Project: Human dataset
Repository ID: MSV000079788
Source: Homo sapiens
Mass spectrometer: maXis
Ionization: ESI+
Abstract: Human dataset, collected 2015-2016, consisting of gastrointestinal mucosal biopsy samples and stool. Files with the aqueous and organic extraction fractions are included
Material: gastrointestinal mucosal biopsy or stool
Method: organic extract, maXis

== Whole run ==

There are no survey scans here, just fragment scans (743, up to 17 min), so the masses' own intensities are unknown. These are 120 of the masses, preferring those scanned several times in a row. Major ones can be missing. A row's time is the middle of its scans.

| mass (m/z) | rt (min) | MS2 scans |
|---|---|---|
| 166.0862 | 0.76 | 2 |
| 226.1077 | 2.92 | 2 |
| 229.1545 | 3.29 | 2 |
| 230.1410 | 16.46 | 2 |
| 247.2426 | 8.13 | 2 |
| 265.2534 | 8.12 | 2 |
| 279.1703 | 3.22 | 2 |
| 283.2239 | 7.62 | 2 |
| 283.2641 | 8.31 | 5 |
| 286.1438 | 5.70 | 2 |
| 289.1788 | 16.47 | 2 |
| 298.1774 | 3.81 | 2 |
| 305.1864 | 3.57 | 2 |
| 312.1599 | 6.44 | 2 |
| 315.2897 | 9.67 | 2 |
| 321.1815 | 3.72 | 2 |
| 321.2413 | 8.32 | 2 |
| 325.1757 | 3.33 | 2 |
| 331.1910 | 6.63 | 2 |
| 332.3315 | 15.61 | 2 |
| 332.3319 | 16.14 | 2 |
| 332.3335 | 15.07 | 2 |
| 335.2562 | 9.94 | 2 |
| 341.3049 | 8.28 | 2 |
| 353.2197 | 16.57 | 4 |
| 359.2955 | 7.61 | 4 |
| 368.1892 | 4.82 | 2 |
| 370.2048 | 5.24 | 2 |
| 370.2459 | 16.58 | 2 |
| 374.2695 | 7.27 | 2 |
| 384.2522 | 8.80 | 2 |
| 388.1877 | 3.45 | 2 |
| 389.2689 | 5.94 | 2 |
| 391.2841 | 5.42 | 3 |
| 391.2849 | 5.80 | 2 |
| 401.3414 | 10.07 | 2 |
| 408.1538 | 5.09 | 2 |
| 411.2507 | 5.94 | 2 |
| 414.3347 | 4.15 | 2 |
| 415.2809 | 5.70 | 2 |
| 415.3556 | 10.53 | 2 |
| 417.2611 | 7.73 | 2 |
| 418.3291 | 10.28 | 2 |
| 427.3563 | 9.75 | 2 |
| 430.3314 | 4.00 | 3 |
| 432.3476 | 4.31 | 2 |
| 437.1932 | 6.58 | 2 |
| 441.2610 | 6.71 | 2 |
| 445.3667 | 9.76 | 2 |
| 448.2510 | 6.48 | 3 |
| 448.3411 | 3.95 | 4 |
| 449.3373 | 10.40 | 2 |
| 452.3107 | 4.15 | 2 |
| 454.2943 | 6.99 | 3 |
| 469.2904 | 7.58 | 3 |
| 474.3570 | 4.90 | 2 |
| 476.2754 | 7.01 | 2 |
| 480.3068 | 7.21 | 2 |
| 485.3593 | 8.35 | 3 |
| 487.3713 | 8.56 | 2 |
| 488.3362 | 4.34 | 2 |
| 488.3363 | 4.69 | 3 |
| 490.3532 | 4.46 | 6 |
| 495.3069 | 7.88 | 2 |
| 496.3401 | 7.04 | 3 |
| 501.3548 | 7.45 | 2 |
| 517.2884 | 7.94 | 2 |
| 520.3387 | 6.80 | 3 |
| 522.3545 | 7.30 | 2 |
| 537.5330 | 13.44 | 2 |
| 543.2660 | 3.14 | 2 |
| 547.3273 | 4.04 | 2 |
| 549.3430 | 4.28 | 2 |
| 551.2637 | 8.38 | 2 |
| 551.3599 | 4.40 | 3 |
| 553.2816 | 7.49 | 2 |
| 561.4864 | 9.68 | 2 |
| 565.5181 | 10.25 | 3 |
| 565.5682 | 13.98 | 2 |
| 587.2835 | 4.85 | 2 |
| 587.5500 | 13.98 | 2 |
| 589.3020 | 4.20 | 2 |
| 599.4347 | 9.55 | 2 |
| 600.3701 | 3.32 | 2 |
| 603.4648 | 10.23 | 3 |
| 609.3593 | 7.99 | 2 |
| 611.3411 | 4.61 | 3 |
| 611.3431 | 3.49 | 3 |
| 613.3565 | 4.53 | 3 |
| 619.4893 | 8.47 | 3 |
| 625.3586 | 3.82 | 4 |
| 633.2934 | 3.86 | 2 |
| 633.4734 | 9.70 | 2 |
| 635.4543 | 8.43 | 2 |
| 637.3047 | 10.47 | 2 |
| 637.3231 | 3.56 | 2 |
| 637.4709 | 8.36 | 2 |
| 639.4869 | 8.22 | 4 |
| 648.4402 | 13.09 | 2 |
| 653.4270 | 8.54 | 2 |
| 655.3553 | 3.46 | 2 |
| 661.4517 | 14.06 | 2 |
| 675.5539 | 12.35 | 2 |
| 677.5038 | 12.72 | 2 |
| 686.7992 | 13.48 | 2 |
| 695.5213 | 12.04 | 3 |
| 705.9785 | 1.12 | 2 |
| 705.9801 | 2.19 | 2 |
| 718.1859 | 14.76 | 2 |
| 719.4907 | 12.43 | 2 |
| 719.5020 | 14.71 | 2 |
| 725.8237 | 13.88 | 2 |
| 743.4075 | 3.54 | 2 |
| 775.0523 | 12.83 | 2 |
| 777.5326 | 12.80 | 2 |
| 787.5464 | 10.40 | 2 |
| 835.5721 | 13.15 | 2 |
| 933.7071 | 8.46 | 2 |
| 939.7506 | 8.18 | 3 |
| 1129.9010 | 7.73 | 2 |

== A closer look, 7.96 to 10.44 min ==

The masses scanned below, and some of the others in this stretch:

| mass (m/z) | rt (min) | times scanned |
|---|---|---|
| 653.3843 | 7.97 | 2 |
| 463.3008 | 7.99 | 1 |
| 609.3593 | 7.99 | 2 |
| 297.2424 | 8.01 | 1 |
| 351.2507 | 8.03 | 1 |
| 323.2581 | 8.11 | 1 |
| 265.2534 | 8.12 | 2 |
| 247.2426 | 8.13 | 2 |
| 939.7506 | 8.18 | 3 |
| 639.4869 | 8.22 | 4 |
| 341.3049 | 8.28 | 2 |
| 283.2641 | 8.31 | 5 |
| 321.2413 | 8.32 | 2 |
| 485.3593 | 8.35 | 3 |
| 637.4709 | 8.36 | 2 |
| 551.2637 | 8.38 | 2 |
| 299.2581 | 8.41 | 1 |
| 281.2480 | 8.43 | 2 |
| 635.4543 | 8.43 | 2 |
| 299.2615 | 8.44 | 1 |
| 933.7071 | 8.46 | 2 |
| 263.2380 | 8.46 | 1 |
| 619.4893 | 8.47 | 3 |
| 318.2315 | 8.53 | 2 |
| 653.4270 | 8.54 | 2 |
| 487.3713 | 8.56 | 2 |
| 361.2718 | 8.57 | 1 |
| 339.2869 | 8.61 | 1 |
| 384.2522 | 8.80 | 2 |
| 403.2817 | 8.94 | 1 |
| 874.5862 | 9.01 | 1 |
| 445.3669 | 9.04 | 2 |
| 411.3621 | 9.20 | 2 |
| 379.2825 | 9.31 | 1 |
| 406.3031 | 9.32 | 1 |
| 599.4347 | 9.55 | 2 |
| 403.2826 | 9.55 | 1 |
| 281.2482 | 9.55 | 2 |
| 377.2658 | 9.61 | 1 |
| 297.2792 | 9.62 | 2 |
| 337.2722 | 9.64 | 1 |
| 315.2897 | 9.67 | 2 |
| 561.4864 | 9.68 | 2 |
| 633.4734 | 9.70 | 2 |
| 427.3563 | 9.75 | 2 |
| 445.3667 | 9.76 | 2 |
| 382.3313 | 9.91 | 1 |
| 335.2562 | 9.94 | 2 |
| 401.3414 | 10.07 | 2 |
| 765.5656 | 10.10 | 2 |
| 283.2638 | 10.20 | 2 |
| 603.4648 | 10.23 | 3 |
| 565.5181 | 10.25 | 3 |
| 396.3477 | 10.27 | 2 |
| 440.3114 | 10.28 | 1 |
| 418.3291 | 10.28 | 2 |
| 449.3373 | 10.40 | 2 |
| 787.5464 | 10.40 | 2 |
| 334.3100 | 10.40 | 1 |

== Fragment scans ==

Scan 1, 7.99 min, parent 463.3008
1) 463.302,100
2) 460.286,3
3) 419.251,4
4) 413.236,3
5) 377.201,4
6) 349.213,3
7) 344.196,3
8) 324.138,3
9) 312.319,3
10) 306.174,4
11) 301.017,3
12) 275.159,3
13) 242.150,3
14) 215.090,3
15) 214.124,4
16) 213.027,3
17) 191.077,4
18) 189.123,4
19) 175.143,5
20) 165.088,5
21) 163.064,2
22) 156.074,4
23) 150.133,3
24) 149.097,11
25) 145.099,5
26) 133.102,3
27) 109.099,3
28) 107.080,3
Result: Low-mass fragments fit 149.097 C10H13O+, 107.080 C3H11N2O2+. No confident formula. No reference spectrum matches.

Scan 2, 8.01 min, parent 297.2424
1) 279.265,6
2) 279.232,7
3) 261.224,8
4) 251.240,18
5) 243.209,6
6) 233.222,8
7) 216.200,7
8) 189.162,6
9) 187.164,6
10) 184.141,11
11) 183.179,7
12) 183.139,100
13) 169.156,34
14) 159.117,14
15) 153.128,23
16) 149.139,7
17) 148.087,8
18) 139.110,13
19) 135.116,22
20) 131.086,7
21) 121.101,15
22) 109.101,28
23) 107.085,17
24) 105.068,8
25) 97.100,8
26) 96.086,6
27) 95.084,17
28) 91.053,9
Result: Likely formula C18H32O3 ([M+H]+, ion C18H33O3+). (p = 0.77).
Fragment ions:
- 91.053: C7H7+
- 97.100: C7H13+
- 105.068: C8H9+
- 107.085: C8H11+
- 109.101: C8H13+
- 121.101: C9H13+
- 131.086: C10H11+
- 135.116: C10H15+
- 153.128: C10H17O+
- 159.117: C12H15+
- 183.139: C11H19O2+
- 243.209: C18H27+ loss of 3 H2O
- 279.232: C18H31O2+ loss of H2O

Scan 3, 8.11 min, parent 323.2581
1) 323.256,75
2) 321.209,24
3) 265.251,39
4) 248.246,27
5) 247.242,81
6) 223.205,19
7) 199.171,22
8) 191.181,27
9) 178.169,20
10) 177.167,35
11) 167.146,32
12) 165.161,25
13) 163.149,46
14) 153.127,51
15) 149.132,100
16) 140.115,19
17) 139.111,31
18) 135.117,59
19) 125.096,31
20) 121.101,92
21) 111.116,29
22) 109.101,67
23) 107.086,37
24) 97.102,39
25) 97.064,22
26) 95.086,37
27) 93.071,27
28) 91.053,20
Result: The ion is best explained as C20H35O3+.
Fragment ions:
- 91.053: C7H7+
- 93.071: C7H9+
- 95.086: C7H11+
- 97.064: C6H9O+
- 97.102: C7H13+
- 107.086: C8H11+
- 109.101: C8H13+
- 111.116: C8H15+
- 121.101: C9H13+
- 125.096: C8H13O+
- 135.117: C10H15+
- 139.111: C9H15O+
- 149.132: C11H17+
- 153.127: C10H17O+
- 163.149: C12H19+
- 223.205: C15H27O+
- 247.242: C18H31+ loss of C2H4O3
- 265.251: C18H33O+ loss of C2H2O2
- 323.256: C20H35O3+ precursor

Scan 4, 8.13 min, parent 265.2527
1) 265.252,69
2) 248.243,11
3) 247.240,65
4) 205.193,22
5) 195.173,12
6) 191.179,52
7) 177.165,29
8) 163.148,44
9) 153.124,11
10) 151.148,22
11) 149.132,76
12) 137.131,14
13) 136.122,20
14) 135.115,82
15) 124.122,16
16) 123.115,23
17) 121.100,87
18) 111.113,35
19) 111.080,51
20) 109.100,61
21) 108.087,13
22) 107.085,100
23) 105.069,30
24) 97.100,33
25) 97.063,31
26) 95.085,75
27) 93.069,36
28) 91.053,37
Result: Ion formula probably C18H33O+. (p = 0.80).
Fragment ions:
- 91.053: C7H7+
- 93.069: C7H9+
- 95.085: C7H11+
- 97.063: C6H9O+
- 97.100: C7H13+
- 105.069: C8H9+
- 107.085: C8H11+
- 109.100: C8H13+
- 111.080: C7H11O+
- 121.100: C9H13+
- 135.115: C10H15+
- 137.131: C10H17+
- 149.132: C11H17+
- 151.148: C11H19+
- 163.148: C12H19+
- 191.179: C14H23+ loss of C4H10O
- 195.173: C13H23O+ loss of C5H10
- 205.193: C15H25+ loss of C3H8O
- 247.240: C18H31+ loss of H2O
- 265.252: C18H33O+ precursor

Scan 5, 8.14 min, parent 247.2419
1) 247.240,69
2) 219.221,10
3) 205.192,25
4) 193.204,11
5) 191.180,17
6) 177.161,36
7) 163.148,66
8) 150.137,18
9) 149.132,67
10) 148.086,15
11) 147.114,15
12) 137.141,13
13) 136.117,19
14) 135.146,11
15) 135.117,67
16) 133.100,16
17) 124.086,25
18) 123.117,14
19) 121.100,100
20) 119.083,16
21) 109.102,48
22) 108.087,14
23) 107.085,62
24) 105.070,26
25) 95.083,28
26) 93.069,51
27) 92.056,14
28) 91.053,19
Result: The ion is C18H31+. (p = 1.00).
Fragment ions:
- 91.053: C7H7+
- 93.069: C7H9+
- 105.070: C8H9+
- 107.085: C8H11+
- 121.100: C9H13+
- 123.117: C9H15+
- 133.100: C10H13+
- 135.117: C10H15+
- 149.132: C11H17+ loss of C7H14
- 163.148: C12H19+ loss of C6H12
- 191.180: C14H23+ loss of C4H8
- 247.240: C18H31+ precursor

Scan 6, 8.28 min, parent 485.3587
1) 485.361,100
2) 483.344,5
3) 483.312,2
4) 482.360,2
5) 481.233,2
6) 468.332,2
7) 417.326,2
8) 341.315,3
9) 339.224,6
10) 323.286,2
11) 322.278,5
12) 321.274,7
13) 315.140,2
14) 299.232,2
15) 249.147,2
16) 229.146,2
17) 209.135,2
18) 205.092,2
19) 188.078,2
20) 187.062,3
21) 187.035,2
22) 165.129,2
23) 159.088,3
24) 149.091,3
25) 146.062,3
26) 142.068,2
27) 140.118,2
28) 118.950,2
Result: Ion formula probably C31H49O4+. This scan alone may not settle the call.

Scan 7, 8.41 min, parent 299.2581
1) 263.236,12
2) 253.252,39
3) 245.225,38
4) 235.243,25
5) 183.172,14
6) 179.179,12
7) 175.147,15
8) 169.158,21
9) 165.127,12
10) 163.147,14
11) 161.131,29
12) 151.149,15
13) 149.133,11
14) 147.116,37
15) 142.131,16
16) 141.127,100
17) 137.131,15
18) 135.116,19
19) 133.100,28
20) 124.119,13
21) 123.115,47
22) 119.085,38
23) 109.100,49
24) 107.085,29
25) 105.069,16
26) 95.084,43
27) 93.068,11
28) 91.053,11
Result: Ion formula probably C18H35O3+. (p = 0.90). Likely class: Fatty Acyls.
Fragment ions:
- 91.053: C7H7+
- 95.084: C7H11+
- 105.069: C8H9+
- 107.085: C8H11+
- 109.100: C8H13+
- 119.085: C9H11+
- 123.115: C9H15+
- 133.100: C10H13+
- 135.116: C10H15+
- 137.131: C10H17+
- 141.127: C9H17O+
- 147.116: C11H15+
- 149.133: C11H17+
- 161.131: C12H17+
- 163.147: C12H19+
- 169.158: C11H21O+
- 179.179: C13H23+
- 183.172: C12H23O+
- 235.243: C17H31+ loss of CH2O2 + H2O
- 245.225: C18H29+ loss of 3 H2O
- 253.252: C17H33O+ loss of CH2O2
- 263.236: C18H31O+ loss of 2 H2O

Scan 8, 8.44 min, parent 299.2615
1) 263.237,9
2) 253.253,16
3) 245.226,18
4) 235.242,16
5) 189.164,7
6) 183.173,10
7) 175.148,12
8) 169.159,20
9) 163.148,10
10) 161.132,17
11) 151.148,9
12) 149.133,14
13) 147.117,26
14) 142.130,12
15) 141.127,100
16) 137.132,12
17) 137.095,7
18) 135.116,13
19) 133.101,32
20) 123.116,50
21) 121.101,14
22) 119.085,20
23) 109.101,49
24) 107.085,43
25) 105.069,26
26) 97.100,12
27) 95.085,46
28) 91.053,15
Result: Low-mass fragments fit 97.100 C7H13+. No confident formula. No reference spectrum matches.

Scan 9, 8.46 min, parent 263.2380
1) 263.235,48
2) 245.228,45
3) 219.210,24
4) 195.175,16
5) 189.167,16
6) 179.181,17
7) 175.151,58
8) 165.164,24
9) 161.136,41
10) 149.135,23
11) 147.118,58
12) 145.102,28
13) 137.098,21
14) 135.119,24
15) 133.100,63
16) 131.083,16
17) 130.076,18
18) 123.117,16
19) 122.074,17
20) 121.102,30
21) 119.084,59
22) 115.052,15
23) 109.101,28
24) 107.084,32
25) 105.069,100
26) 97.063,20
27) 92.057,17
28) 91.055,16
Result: Ion formula probably C18H31O+. This ion alone may not settle the call.

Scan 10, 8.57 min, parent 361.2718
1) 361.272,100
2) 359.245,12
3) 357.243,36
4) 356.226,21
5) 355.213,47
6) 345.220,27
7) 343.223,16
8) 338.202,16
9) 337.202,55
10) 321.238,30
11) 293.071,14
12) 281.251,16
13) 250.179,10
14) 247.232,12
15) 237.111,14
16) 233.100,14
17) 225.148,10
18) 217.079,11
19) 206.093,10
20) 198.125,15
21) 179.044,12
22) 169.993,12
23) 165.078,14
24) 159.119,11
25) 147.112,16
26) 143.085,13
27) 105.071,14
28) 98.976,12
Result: Low-mass fragments fit 143.085 C11H11+, 105.071 C8H9+. No confident formula. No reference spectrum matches.

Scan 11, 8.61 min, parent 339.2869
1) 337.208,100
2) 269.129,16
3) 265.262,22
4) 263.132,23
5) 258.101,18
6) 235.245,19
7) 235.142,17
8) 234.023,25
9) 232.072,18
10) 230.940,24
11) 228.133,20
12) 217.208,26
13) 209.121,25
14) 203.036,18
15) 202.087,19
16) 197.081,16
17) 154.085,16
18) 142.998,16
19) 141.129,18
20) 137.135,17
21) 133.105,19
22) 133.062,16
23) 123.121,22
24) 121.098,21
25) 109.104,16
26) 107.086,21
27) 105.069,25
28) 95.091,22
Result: Low-mass fragments fit 107.086 C8H11+, 105.069 C8H9+. No confident formula. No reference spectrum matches.

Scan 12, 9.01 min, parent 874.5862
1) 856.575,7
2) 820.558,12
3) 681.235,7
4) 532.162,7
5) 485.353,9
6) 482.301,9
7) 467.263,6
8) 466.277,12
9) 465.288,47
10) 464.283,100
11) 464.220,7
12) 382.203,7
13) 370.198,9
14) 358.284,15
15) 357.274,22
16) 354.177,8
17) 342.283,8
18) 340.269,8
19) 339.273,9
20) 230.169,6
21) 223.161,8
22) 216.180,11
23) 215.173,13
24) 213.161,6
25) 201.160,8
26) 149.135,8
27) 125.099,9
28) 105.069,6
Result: Ion formula probably C50H84NO9S+. The call may need more than this one scan. (p = 0.65).
Ranked candidates for C50H83NO9S [M+H]+:
- CC(CCC(=O)OC1CCC2(C)C(CCC3C2CC(O)C2(C)C(C(C)CCC(=O)NCCS(=O)(=O)O)CCC32)C1)C1CCC2C3C(O)CC4CC(O)CCC4(C)C3CCC12C 13%
- CC(CCC(=O)OC1CCC2(C)C(C1)CC(O)C1C2CCC2(C)C(C(C)CCC(=O)NCCS(=O)(=O)O)CCC12)C1CCC2C3C(O)CC4CC(O)CCC4(C)C3CCC12C 10%
- none of these 77%
Fragment ions:
- 105.069: C8H9+
- 339.273: C21H39OS+
- 342.283: C20H40NOS+
- 354.177: C14H28NO9+
- 370.198: C22H28NO4+
- 820.558: C50H78NO6S+ loss of 3 H2O
- 856.575: C50H82NO8S+ loss of H2O

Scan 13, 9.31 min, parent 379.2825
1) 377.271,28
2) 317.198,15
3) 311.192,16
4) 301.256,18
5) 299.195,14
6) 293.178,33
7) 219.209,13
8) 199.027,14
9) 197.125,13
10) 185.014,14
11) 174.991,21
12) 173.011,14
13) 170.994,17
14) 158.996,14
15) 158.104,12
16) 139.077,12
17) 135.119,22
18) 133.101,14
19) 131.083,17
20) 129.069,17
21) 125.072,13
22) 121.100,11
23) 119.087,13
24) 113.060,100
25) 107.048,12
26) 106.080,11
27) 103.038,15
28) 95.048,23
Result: Ion formula probably C23H39O4+. Much of the strong signal is not assigned to this ion.

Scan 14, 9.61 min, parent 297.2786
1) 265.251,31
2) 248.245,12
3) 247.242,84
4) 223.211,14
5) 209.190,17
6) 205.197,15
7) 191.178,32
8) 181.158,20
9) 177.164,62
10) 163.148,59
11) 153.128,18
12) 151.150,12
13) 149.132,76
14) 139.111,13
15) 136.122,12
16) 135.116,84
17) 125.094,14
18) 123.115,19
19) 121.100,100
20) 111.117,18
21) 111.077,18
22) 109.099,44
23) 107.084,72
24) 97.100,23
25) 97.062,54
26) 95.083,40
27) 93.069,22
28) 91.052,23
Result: Tentatively the lipid FA 18:1 methyl ester (C19H36O2, [M+H]+). (p = 0.55).
Fragment ions:
- 93.069: C7H9+
- 97.100: C7H13+
- 107.084: C8H11+
- 109.099: C8H13+
- 111.117: C8H15+
- 121.100: C9H13+
- 123.115: C9H15+
- 135.116: C10H15+
- 139.111: C9H15O+
- 149.132: C11H17+
- 163.148: C12H19+
- 181.158: C12H21O+
- 209.190: C14H25O+ loss of C5H12O
- 247.242: C18H31+
- 265.251: C18H33O+ loss of CH4O

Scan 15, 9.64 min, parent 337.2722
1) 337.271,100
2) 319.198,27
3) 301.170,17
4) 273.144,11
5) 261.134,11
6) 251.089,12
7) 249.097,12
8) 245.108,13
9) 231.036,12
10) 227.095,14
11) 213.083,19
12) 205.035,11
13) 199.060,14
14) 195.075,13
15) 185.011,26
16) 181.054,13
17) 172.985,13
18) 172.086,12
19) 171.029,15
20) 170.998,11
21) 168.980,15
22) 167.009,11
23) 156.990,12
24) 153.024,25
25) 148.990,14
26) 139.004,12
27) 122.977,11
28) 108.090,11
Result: The ion is C19H38NaO3+. This ion alone may not settle the call. Much of the strong signal is not assigned to this ion.

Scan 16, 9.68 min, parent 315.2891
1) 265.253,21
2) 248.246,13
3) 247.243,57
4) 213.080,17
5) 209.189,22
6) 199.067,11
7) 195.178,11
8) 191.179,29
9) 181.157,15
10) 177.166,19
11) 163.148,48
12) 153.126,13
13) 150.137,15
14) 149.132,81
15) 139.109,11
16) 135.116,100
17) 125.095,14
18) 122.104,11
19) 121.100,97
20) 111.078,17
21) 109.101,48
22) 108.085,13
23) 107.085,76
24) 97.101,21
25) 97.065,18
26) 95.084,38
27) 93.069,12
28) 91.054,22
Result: Likely formula C19H38O3 ([M+H]+, ion C19H39O3+). (p = 0.97).
Fragment ions:
- 91.054: C7H7+
- 93.069: C7H9+
- 97.065: C6H9O+
- 97.101: C7H13+
- 107.085: C8H11+
- 109.101: C8H13+
- 121.100: C9H13+
- 125.095: C8H13O+
- 135.116: C10H15+
- 149.132: C11H17+
- 153.126: C10H17O+
- 163.148: C12H19+
- 265.253: C18H33O+

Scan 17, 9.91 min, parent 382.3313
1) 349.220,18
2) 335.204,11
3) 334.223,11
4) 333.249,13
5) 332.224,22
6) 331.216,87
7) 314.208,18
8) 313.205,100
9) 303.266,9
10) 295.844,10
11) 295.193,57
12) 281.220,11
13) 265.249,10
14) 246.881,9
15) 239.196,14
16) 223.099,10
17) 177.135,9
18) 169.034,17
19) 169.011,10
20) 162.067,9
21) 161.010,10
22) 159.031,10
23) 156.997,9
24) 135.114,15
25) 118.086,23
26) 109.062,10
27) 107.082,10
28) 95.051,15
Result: Ion formula probably C23H44NO3+. Much of the strong signal is not assigned to this ion.

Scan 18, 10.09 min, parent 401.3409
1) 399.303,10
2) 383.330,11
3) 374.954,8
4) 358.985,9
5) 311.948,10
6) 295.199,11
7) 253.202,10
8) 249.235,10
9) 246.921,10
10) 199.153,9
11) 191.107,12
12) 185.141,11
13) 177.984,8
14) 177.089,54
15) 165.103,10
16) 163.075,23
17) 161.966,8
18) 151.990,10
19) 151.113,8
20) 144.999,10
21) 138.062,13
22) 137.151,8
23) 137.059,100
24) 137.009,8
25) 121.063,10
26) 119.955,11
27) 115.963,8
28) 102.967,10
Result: The ion is C27H45O2+. (p = 0.96).
Fragment ions:
- 121.063: C8H9O+
- 137.059: C8H9O2+
- 163.075: C10H11O2+
- 177.089: C11H13O2+
- 191.107: C12H15O2+
- 383.330: C27H43O+ loss of H2O

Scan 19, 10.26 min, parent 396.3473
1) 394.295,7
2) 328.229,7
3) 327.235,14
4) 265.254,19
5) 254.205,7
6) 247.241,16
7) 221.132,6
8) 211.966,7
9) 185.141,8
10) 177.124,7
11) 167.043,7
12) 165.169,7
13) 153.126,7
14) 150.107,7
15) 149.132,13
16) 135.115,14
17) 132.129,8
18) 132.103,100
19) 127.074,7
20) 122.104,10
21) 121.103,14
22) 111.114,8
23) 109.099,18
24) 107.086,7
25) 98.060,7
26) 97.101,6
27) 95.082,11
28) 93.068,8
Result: Ion formula probably C24H46NO3+.

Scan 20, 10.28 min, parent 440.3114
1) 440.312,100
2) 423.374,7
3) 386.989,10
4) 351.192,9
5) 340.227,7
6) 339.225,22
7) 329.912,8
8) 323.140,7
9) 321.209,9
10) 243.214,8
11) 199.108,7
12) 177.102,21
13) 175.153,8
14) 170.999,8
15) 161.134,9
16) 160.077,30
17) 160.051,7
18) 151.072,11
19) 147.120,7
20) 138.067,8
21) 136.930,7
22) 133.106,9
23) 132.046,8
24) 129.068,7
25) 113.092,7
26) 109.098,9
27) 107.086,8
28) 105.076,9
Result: Ion formula probably C26H43NNaO3+. This ion alone may not settle the call.

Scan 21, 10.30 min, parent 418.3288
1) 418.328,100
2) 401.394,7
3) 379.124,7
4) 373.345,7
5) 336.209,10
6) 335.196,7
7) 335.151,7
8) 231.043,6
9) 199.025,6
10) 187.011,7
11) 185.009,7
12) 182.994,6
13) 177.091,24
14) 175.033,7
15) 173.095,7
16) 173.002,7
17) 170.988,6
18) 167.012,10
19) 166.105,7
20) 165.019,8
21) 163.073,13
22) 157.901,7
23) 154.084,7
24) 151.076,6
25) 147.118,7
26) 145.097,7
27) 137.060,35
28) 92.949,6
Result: Ion formula probably C26H44NO3+. This scan alone may not settle the call.

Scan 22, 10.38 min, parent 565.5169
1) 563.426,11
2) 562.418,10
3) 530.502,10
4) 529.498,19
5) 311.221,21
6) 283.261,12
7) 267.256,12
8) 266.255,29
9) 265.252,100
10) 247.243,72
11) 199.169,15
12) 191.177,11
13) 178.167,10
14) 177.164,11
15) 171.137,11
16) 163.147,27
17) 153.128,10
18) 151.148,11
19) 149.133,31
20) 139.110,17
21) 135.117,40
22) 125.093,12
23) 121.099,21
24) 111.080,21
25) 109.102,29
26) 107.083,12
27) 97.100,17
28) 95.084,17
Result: The ion is C36H69O4+. (p = 1.00).
Fragment ions:
- 95.084: C7H11+
- 97.100: C7H13+
- 111.080: C7H11O+
- 135.117: C10H15+
- 139.110: C9H15O+
- 151.148: C11H19+
- 163.147: C12H19+
- 171.137: C10H19O2+
- 177.164: C13H21+
- 199.169: C12H23O2+
- 247.243: C18H31+
- 265.252: C18H33O+
- 283.261: C18H35O2+
- 311.221: C18H31O4+
- 529.498: C36H65O2+ loss of 2 H2O

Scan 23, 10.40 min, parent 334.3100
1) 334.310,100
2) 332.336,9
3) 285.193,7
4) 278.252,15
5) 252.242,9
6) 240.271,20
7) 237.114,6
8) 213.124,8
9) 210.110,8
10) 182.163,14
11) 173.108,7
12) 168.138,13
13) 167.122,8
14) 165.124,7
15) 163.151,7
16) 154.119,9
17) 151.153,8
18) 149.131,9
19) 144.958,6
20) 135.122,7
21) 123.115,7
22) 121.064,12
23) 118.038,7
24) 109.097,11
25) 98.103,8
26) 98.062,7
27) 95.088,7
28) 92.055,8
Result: Ion formula probably C22H40NO+. The call may need more than this one scan.

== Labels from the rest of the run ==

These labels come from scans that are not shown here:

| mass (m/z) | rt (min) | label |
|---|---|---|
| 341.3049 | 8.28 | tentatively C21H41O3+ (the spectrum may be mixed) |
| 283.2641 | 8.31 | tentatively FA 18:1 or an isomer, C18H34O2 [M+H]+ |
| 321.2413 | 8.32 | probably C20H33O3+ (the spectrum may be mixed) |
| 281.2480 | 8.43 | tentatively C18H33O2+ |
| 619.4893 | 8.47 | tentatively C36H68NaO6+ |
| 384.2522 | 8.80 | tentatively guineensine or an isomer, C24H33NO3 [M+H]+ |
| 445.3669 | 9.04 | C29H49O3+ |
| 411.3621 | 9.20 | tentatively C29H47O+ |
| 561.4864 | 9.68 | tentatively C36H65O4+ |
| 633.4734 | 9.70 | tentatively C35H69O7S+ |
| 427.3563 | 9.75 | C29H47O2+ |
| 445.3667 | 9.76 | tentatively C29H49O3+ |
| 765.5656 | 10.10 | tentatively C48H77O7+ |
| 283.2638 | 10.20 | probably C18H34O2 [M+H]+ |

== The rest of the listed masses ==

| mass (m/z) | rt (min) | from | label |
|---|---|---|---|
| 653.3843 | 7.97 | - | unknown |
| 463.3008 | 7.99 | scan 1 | unknown |
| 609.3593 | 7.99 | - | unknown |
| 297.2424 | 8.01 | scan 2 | probably C18H32O3 [M+H]+ |
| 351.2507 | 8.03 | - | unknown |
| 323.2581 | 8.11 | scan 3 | C20H35O3+ |
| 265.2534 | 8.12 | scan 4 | tentatively C18H33O+ |
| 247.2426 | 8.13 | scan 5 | C18H31+ |
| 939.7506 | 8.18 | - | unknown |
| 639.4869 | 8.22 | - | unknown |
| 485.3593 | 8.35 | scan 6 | tentatively C31H49O4+ |
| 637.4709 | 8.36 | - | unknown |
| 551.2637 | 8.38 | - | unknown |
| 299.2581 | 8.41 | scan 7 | tentatively C18H35O3+ |
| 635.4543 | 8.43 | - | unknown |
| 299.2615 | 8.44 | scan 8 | unknown |
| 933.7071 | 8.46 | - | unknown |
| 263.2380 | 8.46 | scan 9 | tentatively C18H31O+ |
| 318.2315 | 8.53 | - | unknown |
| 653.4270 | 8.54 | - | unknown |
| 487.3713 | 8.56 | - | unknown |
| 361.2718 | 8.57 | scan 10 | unknown |
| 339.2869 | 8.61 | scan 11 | unknown |
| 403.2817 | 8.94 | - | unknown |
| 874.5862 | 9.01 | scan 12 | tentatively C50H84NO9S+ |
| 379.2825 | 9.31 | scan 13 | tentatively C23H39O4+ (the spectrum may be mixed) |
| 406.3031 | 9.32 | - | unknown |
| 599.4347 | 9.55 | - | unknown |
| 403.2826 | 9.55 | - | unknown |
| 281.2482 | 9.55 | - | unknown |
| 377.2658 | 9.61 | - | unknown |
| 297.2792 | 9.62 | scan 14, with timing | tentatively FA 18:1 methyl ester, C19H36O2 [M+H]+, though it may just be [M+H-H2O]+ of the molecule that gives 315.2897 (C19H38O3) |
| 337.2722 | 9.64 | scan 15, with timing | probably [M+Na]+ of the molecule that gives 315.2897 (C19H38O3) |
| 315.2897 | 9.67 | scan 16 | probably C19H38O3 [M+H]+ |
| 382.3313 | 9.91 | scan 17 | tentatively C23H44NO3+ (the spectrum may be mixed) |
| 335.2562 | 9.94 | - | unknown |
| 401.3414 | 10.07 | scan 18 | C27H45O2+ |
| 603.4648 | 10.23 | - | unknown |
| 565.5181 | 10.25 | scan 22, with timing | probably [2M+H]+ of the molecule that gives 283.2638 (C18H34O2) |
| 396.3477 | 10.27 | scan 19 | tentatively C24H46NO3+ |
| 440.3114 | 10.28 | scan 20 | tentatively C26H43NNaO3+ |
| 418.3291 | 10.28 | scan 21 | tentatively C26H44NO3+ |
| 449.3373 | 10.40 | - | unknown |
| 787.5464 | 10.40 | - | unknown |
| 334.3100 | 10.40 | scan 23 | tentatively C22H40NO+ |

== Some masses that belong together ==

- At 9.67 min, 2 masses probably come from one molecule, C19H38O3: 315.2897 [M+H]+ and 337.2722 [M+Na]+.
- At 10.20 min, 2 masses probably come from one molecule, C18H34O2: 283.2638 [M+H]+ and 565.5181 [2M+H]+.